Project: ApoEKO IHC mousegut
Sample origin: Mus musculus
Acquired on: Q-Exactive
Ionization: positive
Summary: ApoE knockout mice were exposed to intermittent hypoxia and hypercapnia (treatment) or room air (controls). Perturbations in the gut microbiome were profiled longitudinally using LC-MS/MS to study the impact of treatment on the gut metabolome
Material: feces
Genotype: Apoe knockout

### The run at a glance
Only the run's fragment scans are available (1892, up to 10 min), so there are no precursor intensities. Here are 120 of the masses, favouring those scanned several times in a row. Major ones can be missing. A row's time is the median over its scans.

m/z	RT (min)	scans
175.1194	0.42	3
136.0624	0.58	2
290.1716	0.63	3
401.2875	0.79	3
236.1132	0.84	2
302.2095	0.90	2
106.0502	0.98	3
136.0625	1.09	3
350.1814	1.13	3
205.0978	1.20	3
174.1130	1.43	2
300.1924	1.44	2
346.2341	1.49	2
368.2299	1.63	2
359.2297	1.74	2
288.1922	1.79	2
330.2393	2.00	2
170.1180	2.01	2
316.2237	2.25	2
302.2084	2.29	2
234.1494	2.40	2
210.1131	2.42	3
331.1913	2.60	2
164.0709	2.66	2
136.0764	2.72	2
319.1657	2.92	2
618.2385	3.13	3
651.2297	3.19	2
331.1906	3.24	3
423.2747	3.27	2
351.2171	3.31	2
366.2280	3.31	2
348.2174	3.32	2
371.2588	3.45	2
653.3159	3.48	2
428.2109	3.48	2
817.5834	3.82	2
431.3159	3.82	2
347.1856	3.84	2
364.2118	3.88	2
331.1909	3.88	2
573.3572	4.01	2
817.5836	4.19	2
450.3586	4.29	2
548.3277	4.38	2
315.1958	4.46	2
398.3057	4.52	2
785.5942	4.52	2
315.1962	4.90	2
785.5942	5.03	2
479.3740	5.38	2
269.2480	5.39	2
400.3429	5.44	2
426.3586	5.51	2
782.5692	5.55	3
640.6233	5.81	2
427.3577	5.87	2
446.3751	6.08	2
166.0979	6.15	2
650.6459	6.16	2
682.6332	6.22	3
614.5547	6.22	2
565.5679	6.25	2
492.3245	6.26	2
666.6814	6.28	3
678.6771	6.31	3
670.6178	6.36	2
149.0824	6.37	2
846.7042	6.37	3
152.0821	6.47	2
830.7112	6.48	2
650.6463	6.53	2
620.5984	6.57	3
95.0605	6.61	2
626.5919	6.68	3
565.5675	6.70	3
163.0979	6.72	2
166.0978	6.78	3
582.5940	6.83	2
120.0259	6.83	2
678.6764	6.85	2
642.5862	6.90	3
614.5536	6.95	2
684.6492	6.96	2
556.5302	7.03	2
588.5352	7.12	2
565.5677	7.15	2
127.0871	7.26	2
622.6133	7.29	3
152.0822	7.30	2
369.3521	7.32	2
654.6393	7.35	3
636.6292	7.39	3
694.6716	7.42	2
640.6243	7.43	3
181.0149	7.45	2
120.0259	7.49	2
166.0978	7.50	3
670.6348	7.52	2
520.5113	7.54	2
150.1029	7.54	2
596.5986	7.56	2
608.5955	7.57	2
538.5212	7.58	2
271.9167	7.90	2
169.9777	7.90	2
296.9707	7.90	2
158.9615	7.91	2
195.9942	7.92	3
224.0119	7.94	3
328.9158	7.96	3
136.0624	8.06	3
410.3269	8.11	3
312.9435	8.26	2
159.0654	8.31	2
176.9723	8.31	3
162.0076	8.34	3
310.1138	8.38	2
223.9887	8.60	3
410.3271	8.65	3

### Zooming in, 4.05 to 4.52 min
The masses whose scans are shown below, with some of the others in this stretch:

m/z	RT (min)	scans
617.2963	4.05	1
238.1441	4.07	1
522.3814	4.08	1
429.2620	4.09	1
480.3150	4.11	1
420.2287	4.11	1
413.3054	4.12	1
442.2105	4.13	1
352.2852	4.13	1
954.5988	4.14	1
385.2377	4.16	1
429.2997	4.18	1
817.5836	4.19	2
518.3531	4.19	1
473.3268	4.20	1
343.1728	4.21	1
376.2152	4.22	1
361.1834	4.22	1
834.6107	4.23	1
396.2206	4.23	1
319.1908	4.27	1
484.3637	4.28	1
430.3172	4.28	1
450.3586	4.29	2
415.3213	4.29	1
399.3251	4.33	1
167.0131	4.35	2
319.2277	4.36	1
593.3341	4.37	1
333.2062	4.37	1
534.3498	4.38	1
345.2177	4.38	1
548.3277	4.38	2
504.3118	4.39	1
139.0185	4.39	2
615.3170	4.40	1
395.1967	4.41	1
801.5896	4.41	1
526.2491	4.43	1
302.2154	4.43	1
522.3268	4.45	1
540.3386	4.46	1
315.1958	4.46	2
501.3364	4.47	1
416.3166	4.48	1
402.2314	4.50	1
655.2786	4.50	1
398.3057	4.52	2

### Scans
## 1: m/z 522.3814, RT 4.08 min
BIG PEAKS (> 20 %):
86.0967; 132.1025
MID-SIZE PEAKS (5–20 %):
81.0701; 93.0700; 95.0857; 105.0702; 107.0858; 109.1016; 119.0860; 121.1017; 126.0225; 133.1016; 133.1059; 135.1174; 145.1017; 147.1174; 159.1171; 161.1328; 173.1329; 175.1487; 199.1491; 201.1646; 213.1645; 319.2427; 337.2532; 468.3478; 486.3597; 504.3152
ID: C30H52NO6+; most likely C30H51NO6 as [M+H]+. No structure assigned.
Peak assignments: 81.0701: C6H9+; 86.0967: C5H12N+; 93.0700: C7H9+; 95.0857: C7H11+; 105.0702: C8H9+; 107.0858: C8H11+; 109.1016: C8H13+; 119.0860: C9H11+; 121.1017: C9H13+; 132.1025: C6H14NO2+; 133.1016: C10H13+; 135.1174: C10H15+; 145.1017: C11H13+; 147.1174: C11H15+; 159.1171: C12H15+; 161.1328: C12H17+; 173.1329: C13H17+; 175.1487: C13H19+; 199.1491: C15H19+; 201.1646: C15H21+; 213.1645: C16H21+; 468.3478: C30H46NO3+ (3 H2O lost); 486.3597: C30H48NO4+ (2 H2O lost)
Ranked candidates for C30H51NO6 [M+H]+: CC(C)CC(NC(=O)CCC(C)C1CCC2C3C(O)C(O)C4CC(O)CCC4(C)C3CCC12C)C(=O)O (in silico) (0.20); Ile/Leu-gMCA, CCC(C)C(NC(=O)CCC(C)C1CCC2C3C(O)C(O)C4CC(O)CCC4(C)C3CCC12C)C(=O)O (in silico) (0.03); other (0.77)

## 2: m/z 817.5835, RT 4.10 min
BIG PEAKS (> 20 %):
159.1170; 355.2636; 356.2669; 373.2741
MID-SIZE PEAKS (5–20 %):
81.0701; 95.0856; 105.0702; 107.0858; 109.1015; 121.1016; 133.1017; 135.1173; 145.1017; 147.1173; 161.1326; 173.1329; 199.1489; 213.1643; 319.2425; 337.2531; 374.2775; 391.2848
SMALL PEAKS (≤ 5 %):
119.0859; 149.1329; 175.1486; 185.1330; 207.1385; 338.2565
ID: Ion formula C48H81O10+; adduct and structure open.
Peak assignments: 81.0701: C6H9+; 95.0856: C7H11+; 105.0702: C8H9+; 107.0858: C8H11+; 109.1015: C8H13+; 119.0859: C9H11+; 121.1016: C9H13+; 133.1017: C10H13+; 135.1173: C10H15+; 145.1017: C11H13+; 147.1173: C11H15+; 149.1329: C11H17+; 159.1170: C12H15+; 161.1326: C12H17+; 173.1329: C13H17+; 175.1486: C13H19+; 185.1330: C14H17+; 199.1489: C15H19+; 207.1385: C13H19O2+; 213.1643: C16H21+; 319.2425: C24H31+; 337.2531: C24H33O+; 355.2636: C24H35O2+; 373.2741: C24H37O3+; 391.2848: C24H39O4+

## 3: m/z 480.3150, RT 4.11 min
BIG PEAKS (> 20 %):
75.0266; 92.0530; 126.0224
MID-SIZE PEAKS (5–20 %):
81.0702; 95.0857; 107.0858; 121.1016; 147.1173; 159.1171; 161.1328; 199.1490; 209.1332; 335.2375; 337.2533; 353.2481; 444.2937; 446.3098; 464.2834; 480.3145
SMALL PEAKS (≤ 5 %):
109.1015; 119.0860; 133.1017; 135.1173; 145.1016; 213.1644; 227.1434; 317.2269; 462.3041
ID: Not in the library, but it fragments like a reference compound (CSCCNC1CCC2(C)C(C1)CC(O)C1C2CC(O)C2(C)C(C(C)CCC(=O)O)CCC12) offset by -2.0157 = -H2. (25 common, 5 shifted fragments) Likely C27H45NO4S, observed as [M+H]+. Treat the relationship as a lead only.
Peak assignments: 75.0266: C3H7S+; 81.0702: C6H9+; 92.0530: C3H10NS+; 95.0857: C7H11+; 107.0858: C8H11+; 109.1015: C8H13+; 119.0860: C9H11+; 121.1016: C9H13+; 133.1017: C10H13+; 135.1173: C10H15+; 145.1016: C11H13+; 147.1173: C11H15+; 159.1171: C12H15+; 161.1328: C12H17+; 199.1490: C15H19+; 209.1332: C16H17+; 213.1644: C16H21+; 227.1434: C16H19O+; 317.2269: C24H29+; 335.2375: C24H31O+; 337.2533: C24H33O+; 353.2481: C24H33O2+; 444.2937: C27H42NO2S+ (2 H2O lost); 462.3041: C27H44NO3S+ (H2O lost); 480.3145: C27H46NO4S+ precursor

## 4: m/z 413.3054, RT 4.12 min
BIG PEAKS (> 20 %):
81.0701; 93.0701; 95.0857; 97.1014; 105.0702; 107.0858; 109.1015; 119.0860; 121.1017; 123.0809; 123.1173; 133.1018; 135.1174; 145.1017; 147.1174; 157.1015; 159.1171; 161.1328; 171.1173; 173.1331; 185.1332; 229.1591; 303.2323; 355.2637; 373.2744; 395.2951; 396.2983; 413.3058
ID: Ion formula C27H41O3+; adduct and structure open.
Peak assignments: 81.0701: C6H9+; 93.0701: C7H9+; 95.0857: C7H11+; 97.1014: C7H13+; 105.0702: C8H9+; 107.0858: C8H11+; 109.1015: C8H13+; 119.0860: C9H11+; 121.1017: C9H13+; 123.0809: C8H11O+; 123.1173: C9H15+; 133.1018: C10H13+; 135.1174: C10H15+; 145.1017: C11H13+; 147.1174: C11H15+; 157.1015: C12H13+; 159.1171: C12H15+; 161.1328: C12H17+; 171.1173: C13H15+; 173.1331: C13H17+; 185.1332: C14H17+; 229.1591: C16H21O+ (C11H20O2 lost); 303.2323: C20H31O2+ (C7H10O lost); 355.2637: C24H35O2+ (C3H6O lost); 373.2744: C24H37O3+ (C3H4 lost); 395.2951: C27H39O2+ (H2O lost); 413.3058: C27H41O3+ precursor

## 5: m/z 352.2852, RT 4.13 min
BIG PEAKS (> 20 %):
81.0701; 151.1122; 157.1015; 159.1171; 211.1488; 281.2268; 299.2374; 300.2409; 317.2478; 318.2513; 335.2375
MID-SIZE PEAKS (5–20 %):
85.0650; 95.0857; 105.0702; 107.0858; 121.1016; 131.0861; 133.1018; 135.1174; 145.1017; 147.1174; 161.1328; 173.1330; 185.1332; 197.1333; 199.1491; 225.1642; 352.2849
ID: C21H38NO3+; most likely C21H34O3 as [M+NH4]+. No structure assigned. Class: Steroids and steroid derivatives.
Peak assignments: 81.0701: C6H9+; 85.0650: C5H9O+; 95.0857: C7H11+; 105.0702: C8H9+; 107.0858: C8H11+; 121.1016: C9H13+; 131.0861: C10H11+; 133.1018: C10H13+; 135.1174: C10H15+; 145.1017: C11H13+; 147.1174: C11H15+; 151.1122: C10H15O+; 157.1015: C12H13+; 159.1171: C12H15+; 161.1328: C12H17+ (C9H21NO3 lost); 173.1330: C13H17+; 185.1332: C14H17+; 281.2268: C21H29+; 299.2374: C21H31O+ (2 H2O + NH3 lost); 317.2478: C21H33O2+ (H2O + NH3 lost); 352.2849: C21H38NO3+ precursor
Ranked candidates for C21H34O3 [M+NH4]+: CC(=O)C1CCC2C3CC(O)C4CC(O)CCC4(C)C3CCC12C (0.34); 5alpha-pregnan-3alpha,11beta-diol-20-one, CC(=O)C1CCC2C3CCC4CC(O)CCC4(C)C3C(O)CC12C (0.24); CC(=O)C1(O)CCC2C3CCC4CC(O)CCC4(C)C3CCC21C (0.07); 3alpha,12alpha-Dihydroxy-5beta-pregnan-20-one, CC(=O)C1CCC2C3CCC4CC(O)CCC4(C)C3CC(O)C12C (0.06); CCC1C(=O)CC2C3CCC4CC(O)C(O)CC4(C)C3CCC12C (0.03); other (0.26)

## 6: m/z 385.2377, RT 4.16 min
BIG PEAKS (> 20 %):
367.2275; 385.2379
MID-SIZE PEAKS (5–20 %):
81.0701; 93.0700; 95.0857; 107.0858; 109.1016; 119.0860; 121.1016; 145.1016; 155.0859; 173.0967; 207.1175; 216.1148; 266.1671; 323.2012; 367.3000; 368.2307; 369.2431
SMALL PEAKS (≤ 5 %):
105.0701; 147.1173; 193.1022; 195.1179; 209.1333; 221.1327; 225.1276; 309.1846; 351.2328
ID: Ion formula C24H33O4+; adduct and structure open.
Peak assignments: 81.0701: C6H9+; 93.0700: C7H9+; 95.0857: C7H11+; 105.0701: C8H9+; 107.0858: C8H11+; 109.1016: C8H13+; 119.0860: C9H11+; 121.1016: C9H13+; 145.1016: C11H13+; 147.1173: C11H15+; 155.0859: C12H11+; 173.0967: C12H13O+; 193.1022: C15H13+ (C9H20O4 lost); 195.1179: C15H15+ (C9H18O4 lost); 207.1175: C16H15+ (C8H18O4 lost); 209.1333: C16H17+ (C8H16O4 lost); 216.1148: C14H16O2+•; 221.1327: C17H17+ (C7H16O4 lost); 225.1276: C16H17O+ (C8H16O3 lost); 266.1671: C19H22O+•; 309.1846: C21H25O2+ (C3H8O2 lost); 323.2012: C22H27O2+ (C2H6O2 lost); 367.2275: C24H31O3+ (H2O lost); 385.2379: C24H33O4+ precursor

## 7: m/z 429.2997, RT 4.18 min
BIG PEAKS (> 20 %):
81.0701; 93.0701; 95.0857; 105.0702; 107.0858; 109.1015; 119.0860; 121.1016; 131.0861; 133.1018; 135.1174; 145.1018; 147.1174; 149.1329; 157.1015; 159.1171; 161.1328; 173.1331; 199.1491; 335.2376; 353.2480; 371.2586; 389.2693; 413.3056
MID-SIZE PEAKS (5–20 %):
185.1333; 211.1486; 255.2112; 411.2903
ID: Best formula C27H40O4 as [M+H]+; not identified further.
Peak assignments: 81.0701: C6H9+; 93.0701: C7H9+; 95.0857: C7H11+; 105.0702: C8H9+; 107.0858: C8H11+; 109.1015: C8H13+; 119.0860: C9H11+; 121.1016: C9H13+; 131.0861: C10H11+; 133.1018: C10H13+; 135.1174: C10H15+; 145.1018: C11H13+; 147.1174: C11H15+; 149.1329: C11H17+; 157.1015: C12H13+; 159.1171: C12H15+; 161.1328: C12H17+; 173.1331: C13H17+; 185.1333: C14H17+; 199.1491: C15H19+; 211.1486: C16H19+; 255.2112: C19H27+ (C8H14O4 lost); 335.2376: C24H31O+; 353.2480: C24H33O2+ (C3H8O2 lost); 371.2586: C24H35O3+ (C3H6O lost); 389.2693: C24H37O4+ (C3H4 lost); 411.2903: C27H39O3+ (H2O lost)

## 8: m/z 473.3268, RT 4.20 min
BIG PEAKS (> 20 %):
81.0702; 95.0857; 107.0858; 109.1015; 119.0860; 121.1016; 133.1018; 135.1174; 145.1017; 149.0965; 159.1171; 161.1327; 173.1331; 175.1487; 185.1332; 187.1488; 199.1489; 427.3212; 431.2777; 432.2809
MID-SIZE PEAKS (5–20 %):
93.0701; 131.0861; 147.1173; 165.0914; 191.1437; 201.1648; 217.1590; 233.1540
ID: C29H45O5+; most likely C29H44O5 as [M+H]+. No structure assigned.
Peak assignments: 81.0702: C6H9+; 93.0701: C7H9+; 95.0857: C7H11+; 107.0858: C8H11+; 109.1015: C8H13+; 119.0860: C9H11+; 121.1016: C9H13+; 131.0861: C10H11+; 133.1018: C10H13+; 135.1174: C10H15+; 145.1017: C11H13+; 147.1173: C11H15+; 149.0965: C10H13O+; 159.1171: C12H15+; 161.1327: C12H17+; 165.0914: C10H13O2+; 173.1331: C13H17+; 175.1487: C13H19+; 185.1332: C14H17+; 187.1488: C14H19+; 191.1437: C13H19O+; 199.1489: C15H19+; 201.1648: C15H21+; 217.1590: C15H21O+; 233.1540: C15H21O2+; 427.3212: C28H43O3+ (CH2O2 lost)

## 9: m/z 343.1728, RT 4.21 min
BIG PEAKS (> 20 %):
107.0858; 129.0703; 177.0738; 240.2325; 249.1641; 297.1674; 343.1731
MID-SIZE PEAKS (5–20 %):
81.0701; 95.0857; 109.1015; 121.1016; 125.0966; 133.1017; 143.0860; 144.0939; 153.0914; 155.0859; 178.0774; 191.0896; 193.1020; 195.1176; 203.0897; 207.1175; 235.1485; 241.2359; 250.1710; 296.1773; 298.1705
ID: Ion formula probably C21H27O2S+.
Peak assignments: 81.0701: C6H9+; 95.0857: C7H11+; 107.0858: C8H11+; 109.1015: C8H13+; 121.1016: C9H13+; 125.0966: C8H13O+; 129.0703: C10H9+; 133.1017: C10H13+; 143.0860: C11H11+; 153.0914: C9H13O2+ (C12H14S lost); 155.0859: C12H11+ (C9H16O2S lost); 177.0738: C11H13S+ (C10H14O2 lost); 191.0896: C12H15S+ (C9H12O2 lost); 193.1020: C15H13+ (C6H14O2S lost); 195.1176: C15H15+ (C6H12O2S lost); 203.0897: C13H15S+ (C8H12O2 lost); 207.1175: C16H15+ (C5H12O2S lost); 235.1485: C18H19+ (C3H8O2S lost); 249.1641: C19H21+ (C2H6O2S lost); 297.1674: C20H25S+ (CH2O2 lost); 343.1731: C21H27O2S+ precursor

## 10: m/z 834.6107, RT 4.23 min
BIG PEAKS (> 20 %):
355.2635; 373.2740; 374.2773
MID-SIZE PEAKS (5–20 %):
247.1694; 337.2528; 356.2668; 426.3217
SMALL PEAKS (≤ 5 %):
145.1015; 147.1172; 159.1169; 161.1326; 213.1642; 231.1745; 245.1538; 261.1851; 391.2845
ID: Ion formula C48H84NO10+; adduct and structure open.
Peak assignments: 147.1172: C11H15+; 159.1169: C12H15+; 161.1326: C12H17+; 213.1642: C16H21+; 247.1694: C16H23O2+; 337.2528: C24H33O+; 355.2635: C24H35O2+; 373.2740: C24H37O3+; 391.2845: C24H39O4+; 426.3217: C24H44NO5+

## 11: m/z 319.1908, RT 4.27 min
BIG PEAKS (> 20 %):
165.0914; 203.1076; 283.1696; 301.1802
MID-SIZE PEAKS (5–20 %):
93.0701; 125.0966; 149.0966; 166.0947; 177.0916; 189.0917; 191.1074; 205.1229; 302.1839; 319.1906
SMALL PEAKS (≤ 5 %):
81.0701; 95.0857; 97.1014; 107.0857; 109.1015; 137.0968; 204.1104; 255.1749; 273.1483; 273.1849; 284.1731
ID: Ion formula C19H27O4+; adduct and structure open.
Peak assignments: 93.0701: C7H9+; 97.1014: C7H13+; 107.0857: C8H11+; 109.1015: C8H13+; 125.0966: C8H13O+ (C11H14O3 lost); 137.0968: C9H13O+ (C10H14O3 lost); 149.0966: C10H13O+ (C9H14O3 lost); 165.0914: C10H13O2+ (C9H14O2 lost); 177.0916: C11H13O2+ (C8H14O2 lost); 189.0917: C12H13O2+ (C7H14O2 lost); 191.1074: C12H15O2+ (C7H12O2 lost); 203.1076: C13H15O2+ (C6H12O2 lost); 205.1229: C13H17O2+ (C6H10O2 lost); 255.1749: C18H23O+ (CH2O2 + H2O lost); 283.1696: C19H23O2+ (2 H2O lost); 301.1802: C19H25O3+ (H2O lost); 319.1906: C19H27O4+ precursor

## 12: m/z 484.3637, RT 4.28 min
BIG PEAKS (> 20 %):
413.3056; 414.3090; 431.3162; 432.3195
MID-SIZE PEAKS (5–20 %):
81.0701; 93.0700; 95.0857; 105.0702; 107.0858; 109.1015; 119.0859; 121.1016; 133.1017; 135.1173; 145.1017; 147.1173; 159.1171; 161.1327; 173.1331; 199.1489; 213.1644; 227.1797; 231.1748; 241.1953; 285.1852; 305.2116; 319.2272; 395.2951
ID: C27H50NO6+; most likely C27H46O6 as [M+NH4]+. No structure assigned.
Peak assignments: 81.0701: C6H9+; 93.0700: C7H9+; 95.0857: C7H11+; 105.0702: C8H9+; 107.0858: C8H11+; 109.1015: C8H13+; 119.0859: C9H11+; 121.1016: C9H13+; 133.1017: C10H13+; 135.1173: C10H15+; 145.1017: C11H13+; 147.1173: C11H15+; 159.1171: C12H15+; 161.1327: C12H17+; 173.1331: C13H17+; 199.1489: C15H19+; 213.1644: C16H21+; 227.1797: C17H23+; 231.1748: C16H23O+; 241.1953: C18H25+; 395.2951: C27H39O2+; 413.3056: C27H41O3+; 431.3162: C27H43O4+ (2 H2O + NH3 lost)
Ranked candidates for C27H46O6 [M+NH4]+: CC(CCC(O)C(C)C(=O)O)C1CCC2C3C(O)CC4CC(O)CCC4(C)C3CC(O)C12C (0.13); CC(CCCC(C)(O)C(=O)O)C1CCC2C3C(O)CC4CC(O)CCC4(C)C3CC(O)C12C (0.11); CC(CCC(O)C(C)C(=O)O)C1C(O)CC2C3C(O)CC4CC(O)CCC4(C)C3CCC21C (0.03); other (0.73)

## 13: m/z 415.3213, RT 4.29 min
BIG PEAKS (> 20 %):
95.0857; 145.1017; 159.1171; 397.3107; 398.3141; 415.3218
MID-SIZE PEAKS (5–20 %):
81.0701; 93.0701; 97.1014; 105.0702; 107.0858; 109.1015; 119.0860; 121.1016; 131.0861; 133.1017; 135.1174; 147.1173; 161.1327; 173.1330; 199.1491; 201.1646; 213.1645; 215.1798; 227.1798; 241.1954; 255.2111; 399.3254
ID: [M+H-2H2O]+ of C27H46O5; probably trihydroxycholestanoic acid, CC(CCCC(C)C1CCC2C3C(O)CC4CC(O)CCC4(C)C3CC(O)C12C)C(=O)O or a near isomer.
Peak assignments: 81.0701: C6H9+; 93.0701: C7H9+; 95.0857: C7H11+; 97.1014: C7H13+; 105.0702: C8H9+; 107.0858: C8H11+; 109.1015: C8H13+; 119.0860: C9H11+; 121.1016: C9H13+; 131.0861: C10H11+; 133.1017: C10H13+; 135.1174: C10H15+; 145.1017: C11H13+; 147.1173: C11H15+; 159.1171: C12H15+; 161.1327: C12H17+; 173.1330: C13H17+; 199.1491: C15H19+; 201.1646: C15H21+; 213.1645: C16H21+; 215.1798: C16H23+; 227.1798: C17H23+ (C10H20O3 lost); 241.1954: C18H25+ (C9H18O3 lost); 255.2111: C19H27+ (C8H16O3 lost); 397.3107: C27H41O2+ (H2O lost); 415.3218: C27H43O3+ precursor
Ranked candidates for C27H46O5 [M+H-2H2O]+: trihydroxycholestanoic acid, CC(CCCC(C)C1CCC2C3C(O)CC4CC(O)CCC4(C)C3CC(O)C12C)C(=O)O (0.21); CC(CCCC(C)C1CC(O)C2C3C(O)CC4CC(O)CCC4(C)C3CCC12C)C(=O)O (0.06); CCC1C(O)C2C(CC(O)C3(C)C(C(C)CC(C)C(=O)O)CCC23)C2(C)CCC(O)CC12 (0.04); other (0.69)

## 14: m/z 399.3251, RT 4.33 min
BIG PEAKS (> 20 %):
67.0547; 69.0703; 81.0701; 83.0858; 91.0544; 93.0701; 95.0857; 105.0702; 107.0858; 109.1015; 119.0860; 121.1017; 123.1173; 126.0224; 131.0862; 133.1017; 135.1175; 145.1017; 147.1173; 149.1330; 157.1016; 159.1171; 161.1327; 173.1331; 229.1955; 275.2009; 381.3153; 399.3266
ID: Ion formula probably C27H43O2+. Possibly formed in the source.
Peak assignments: 67.0547: C5H7+; 69.0703: C5H9+; 81.0701: C6H9+; 83.0858: C6H11+; 91.0544: C7H7+; 93.0701: C7H9+; 95.0857: C7H11+; 105.0702: C8H9+; 107.0858: C8H11+; 109.1015: C8H13+; 119.0860: C9H11+; 121.1017: C9H13+; 123.1173: C9H15+; 131.0862: C10H11+; 133.1017: C10H13+; 135.1175: C10H15+; 145.1017: C11H13+; 147.1173: C11H15+; 149.1330: C11H17+; 157.1016: C12H13+; 159.1171: C12H15+; 161.1327: C12H17+; 173.1331: C13H17+; 229.1955: C17H25+ (C10H18O2 lost); 275.2009: C18H27O2+ (C9H16 lost); 381.3153: C27H41O+ (H2O lost); 399.3266: C27H43O2+ precursor

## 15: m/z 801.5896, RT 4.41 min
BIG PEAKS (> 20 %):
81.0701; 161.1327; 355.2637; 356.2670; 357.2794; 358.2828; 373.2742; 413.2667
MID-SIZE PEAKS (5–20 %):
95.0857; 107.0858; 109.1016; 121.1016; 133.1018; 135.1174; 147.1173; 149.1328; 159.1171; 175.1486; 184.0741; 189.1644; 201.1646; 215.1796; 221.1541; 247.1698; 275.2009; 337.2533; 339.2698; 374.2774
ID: Low-mass fragments fit 161.1327 C12H17+, 159.1171 C12H15+, 149.1328 C11H17+, 147.1173 C11H15+, 135.1174 C10H15+, 133.1018 C10H13+, 121.1016 C9H13+, 109.1016 C8H13+, 107.0858 C8H11+, 95.0857 C7H11+, 81.0701 C6H9+.

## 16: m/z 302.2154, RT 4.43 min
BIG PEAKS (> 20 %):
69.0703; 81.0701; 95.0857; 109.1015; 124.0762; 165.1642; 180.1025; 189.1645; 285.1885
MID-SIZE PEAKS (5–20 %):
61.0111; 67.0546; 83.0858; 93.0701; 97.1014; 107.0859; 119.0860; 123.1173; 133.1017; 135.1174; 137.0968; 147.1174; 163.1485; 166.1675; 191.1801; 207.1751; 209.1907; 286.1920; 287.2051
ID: Ion formula probably C16H32NO2S+. A better scan would help confirm this.
Peak assignments: 61.0111: C2H5S+; 67.0546: C5H7+; 69.0703: C5H9+; 81.0701: C6H9+; 83.0858: C6H11+; 93.0701: C7H9+; 95.0857: C7H11+; 97.1014: C7H13+; 107.0859: C8H11+; 109.1015: C8H13+ (C8H19NO2S lost); 119.0860: C9H11+; 123.1173: C9H15+ (C7H17NO2S lost); 124.0762: C7H10NO+; 133.1017: C10H13+; 135.1174: C10H15+; 137.0968: C9H13O+; 147.1174: C11H15+; 163.1485: C12H19+; 165.1642: C12H21+ (C4H11NO2S lost); 189.1645: C14H21+; 191.1801: C14H23+; 207.1751: C14H23O+; 209.1907: C14H25O+ (C2H7NOS lost); 285.1885: C16H29O2S+ (NH3 lost)

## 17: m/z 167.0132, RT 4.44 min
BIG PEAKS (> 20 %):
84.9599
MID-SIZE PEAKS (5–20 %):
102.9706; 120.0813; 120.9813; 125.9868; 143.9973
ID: Likely calcium adduct ion: CaC5H7N2O2+.

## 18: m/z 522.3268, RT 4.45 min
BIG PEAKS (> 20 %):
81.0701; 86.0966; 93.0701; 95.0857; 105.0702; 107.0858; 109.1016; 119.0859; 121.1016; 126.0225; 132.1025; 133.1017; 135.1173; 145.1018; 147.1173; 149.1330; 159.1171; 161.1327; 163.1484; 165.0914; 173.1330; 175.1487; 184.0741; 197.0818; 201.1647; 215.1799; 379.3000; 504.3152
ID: Low-mass fragments fit 173.1330 C13H17+, 163.1484 C12H19+, 161.1327 C12H17+, 159.1171 C12H15+, 149.1330 C11H17+, 147.1173 C11H15+, 145.1018 C11H13+, 135.1173 C10H15+, 133.1017 C10H13+, 132.1025 C6H14NO2+, 121.1016 C9H13+, 119.0859 C9H11+, 109.1016 C8H13+, 107.0858 C8H11+, 105.0702 C8H9+, 95.0857 C7H11+, 93.0701 C7H9+, 86.0966 C5H12N+, 81.0701 C6H9+. Candidate ion formulas, none certain: C29H48NO5S+ 0.41.

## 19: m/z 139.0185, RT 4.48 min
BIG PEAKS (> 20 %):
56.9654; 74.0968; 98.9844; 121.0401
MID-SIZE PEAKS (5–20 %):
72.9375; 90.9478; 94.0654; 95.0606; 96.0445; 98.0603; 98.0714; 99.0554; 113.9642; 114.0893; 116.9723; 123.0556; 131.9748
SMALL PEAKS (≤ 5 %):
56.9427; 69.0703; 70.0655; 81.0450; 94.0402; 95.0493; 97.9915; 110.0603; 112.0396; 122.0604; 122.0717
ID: Reads as inorganic or metal-containing ion. A better scan would help confirm this.

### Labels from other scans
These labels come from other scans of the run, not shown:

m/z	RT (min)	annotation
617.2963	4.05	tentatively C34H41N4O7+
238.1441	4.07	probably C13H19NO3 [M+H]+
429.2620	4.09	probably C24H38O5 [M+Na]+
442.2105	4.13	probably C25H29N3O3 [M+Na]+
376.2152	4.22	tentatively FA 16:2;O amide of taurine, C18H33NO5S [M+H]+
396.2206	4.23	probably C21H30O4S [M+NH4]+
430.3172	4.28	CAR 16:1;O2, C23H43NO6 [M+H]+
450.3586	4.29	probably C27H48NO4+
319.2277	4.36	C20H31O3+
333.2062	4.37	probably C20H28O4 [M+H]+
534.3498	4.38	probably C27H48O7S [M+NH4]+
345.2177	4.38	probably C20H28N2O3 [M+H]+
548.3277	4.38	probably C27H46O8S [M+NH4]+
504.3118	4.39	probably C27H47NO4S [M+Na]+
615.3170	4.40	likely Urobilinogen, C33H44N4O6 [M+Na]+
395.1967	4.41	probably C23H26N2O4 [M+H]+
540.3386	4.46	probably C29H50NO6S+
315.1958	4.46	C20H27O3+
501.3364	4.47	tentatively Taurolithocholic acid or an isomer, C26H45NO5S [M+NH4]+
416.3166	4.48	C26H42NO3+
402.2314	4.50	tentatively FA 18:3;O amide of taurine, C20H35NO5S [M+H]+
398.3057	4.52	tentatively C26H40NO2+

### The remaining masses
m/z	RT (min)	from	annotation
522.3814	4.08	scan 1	probably C30H51NO6 [M+H]+
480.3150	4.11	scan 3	probably C27H45NO4S [M+H]+
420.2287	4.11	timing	probably [M+H]+ of the molecule that gives 442.2105 (C25H29N3O3)
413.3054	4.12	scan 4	C27H41O3+
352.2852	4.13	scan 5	probably C21H34O3 [M+NH4]+
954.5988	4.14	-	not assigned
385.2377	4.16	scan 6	C24H33O4+
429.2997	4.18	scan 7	probably C27H40O4 [M+H]+
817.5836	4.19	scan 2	C48H81O10+
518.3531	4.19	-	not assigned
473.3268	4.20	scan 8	probably C29H44O5 [M+H]+
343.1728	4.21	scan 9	tentatively C21H27O2S+
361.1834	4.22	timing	probably [M+H-H2O]+ of the molecule that gives 396.2206 (C21H30O4S)
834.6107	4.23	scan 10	C48H84NO10+
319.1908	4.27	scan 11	C19H27O4+
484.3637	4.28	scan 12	probably C27H46O6 [M+NH4]+
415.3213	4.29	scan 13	likely trihydroxycholestanoic acid or an isomer, C27H46O5 [M+H-2H2O]+
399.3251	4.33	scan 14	tentatively C27H43O2+
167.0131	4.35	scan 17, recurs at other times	probably a calcium adduct ion (perhaps background, or a peak's tail)
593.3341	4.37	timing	probably [M+H]+ of the molecule that gives 615.3170 (likely Urobilinogen)
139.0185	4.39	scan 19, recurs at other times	probably an inorganic or metal-containing ion (perhaps background, or a peak's tail)
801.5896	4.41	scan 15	not assigned
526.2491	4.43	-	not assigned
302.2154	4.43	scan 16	tentatively C16H32NO2S+
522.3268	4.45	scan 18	not assigned
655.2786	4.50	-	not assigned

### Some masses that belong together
- At 4.13 min, 2 masses probably come from one molecule, C25H29N3O3: 442.2105 [M+Na]+ and 420.2287 [M+H]+.
- At 4.23 min, 2 masses probably come from one molecule, C21H30O4S: 396.2206 [M+NH4]+ and 361.1834 [M+H-H2O]+.
- At 4.40 min, 2 masses probably come from one molecule, likely Urobilinogen (C33H44N4O6): 615.3170 [M+Na]+ and 593.3341 [M+H]+.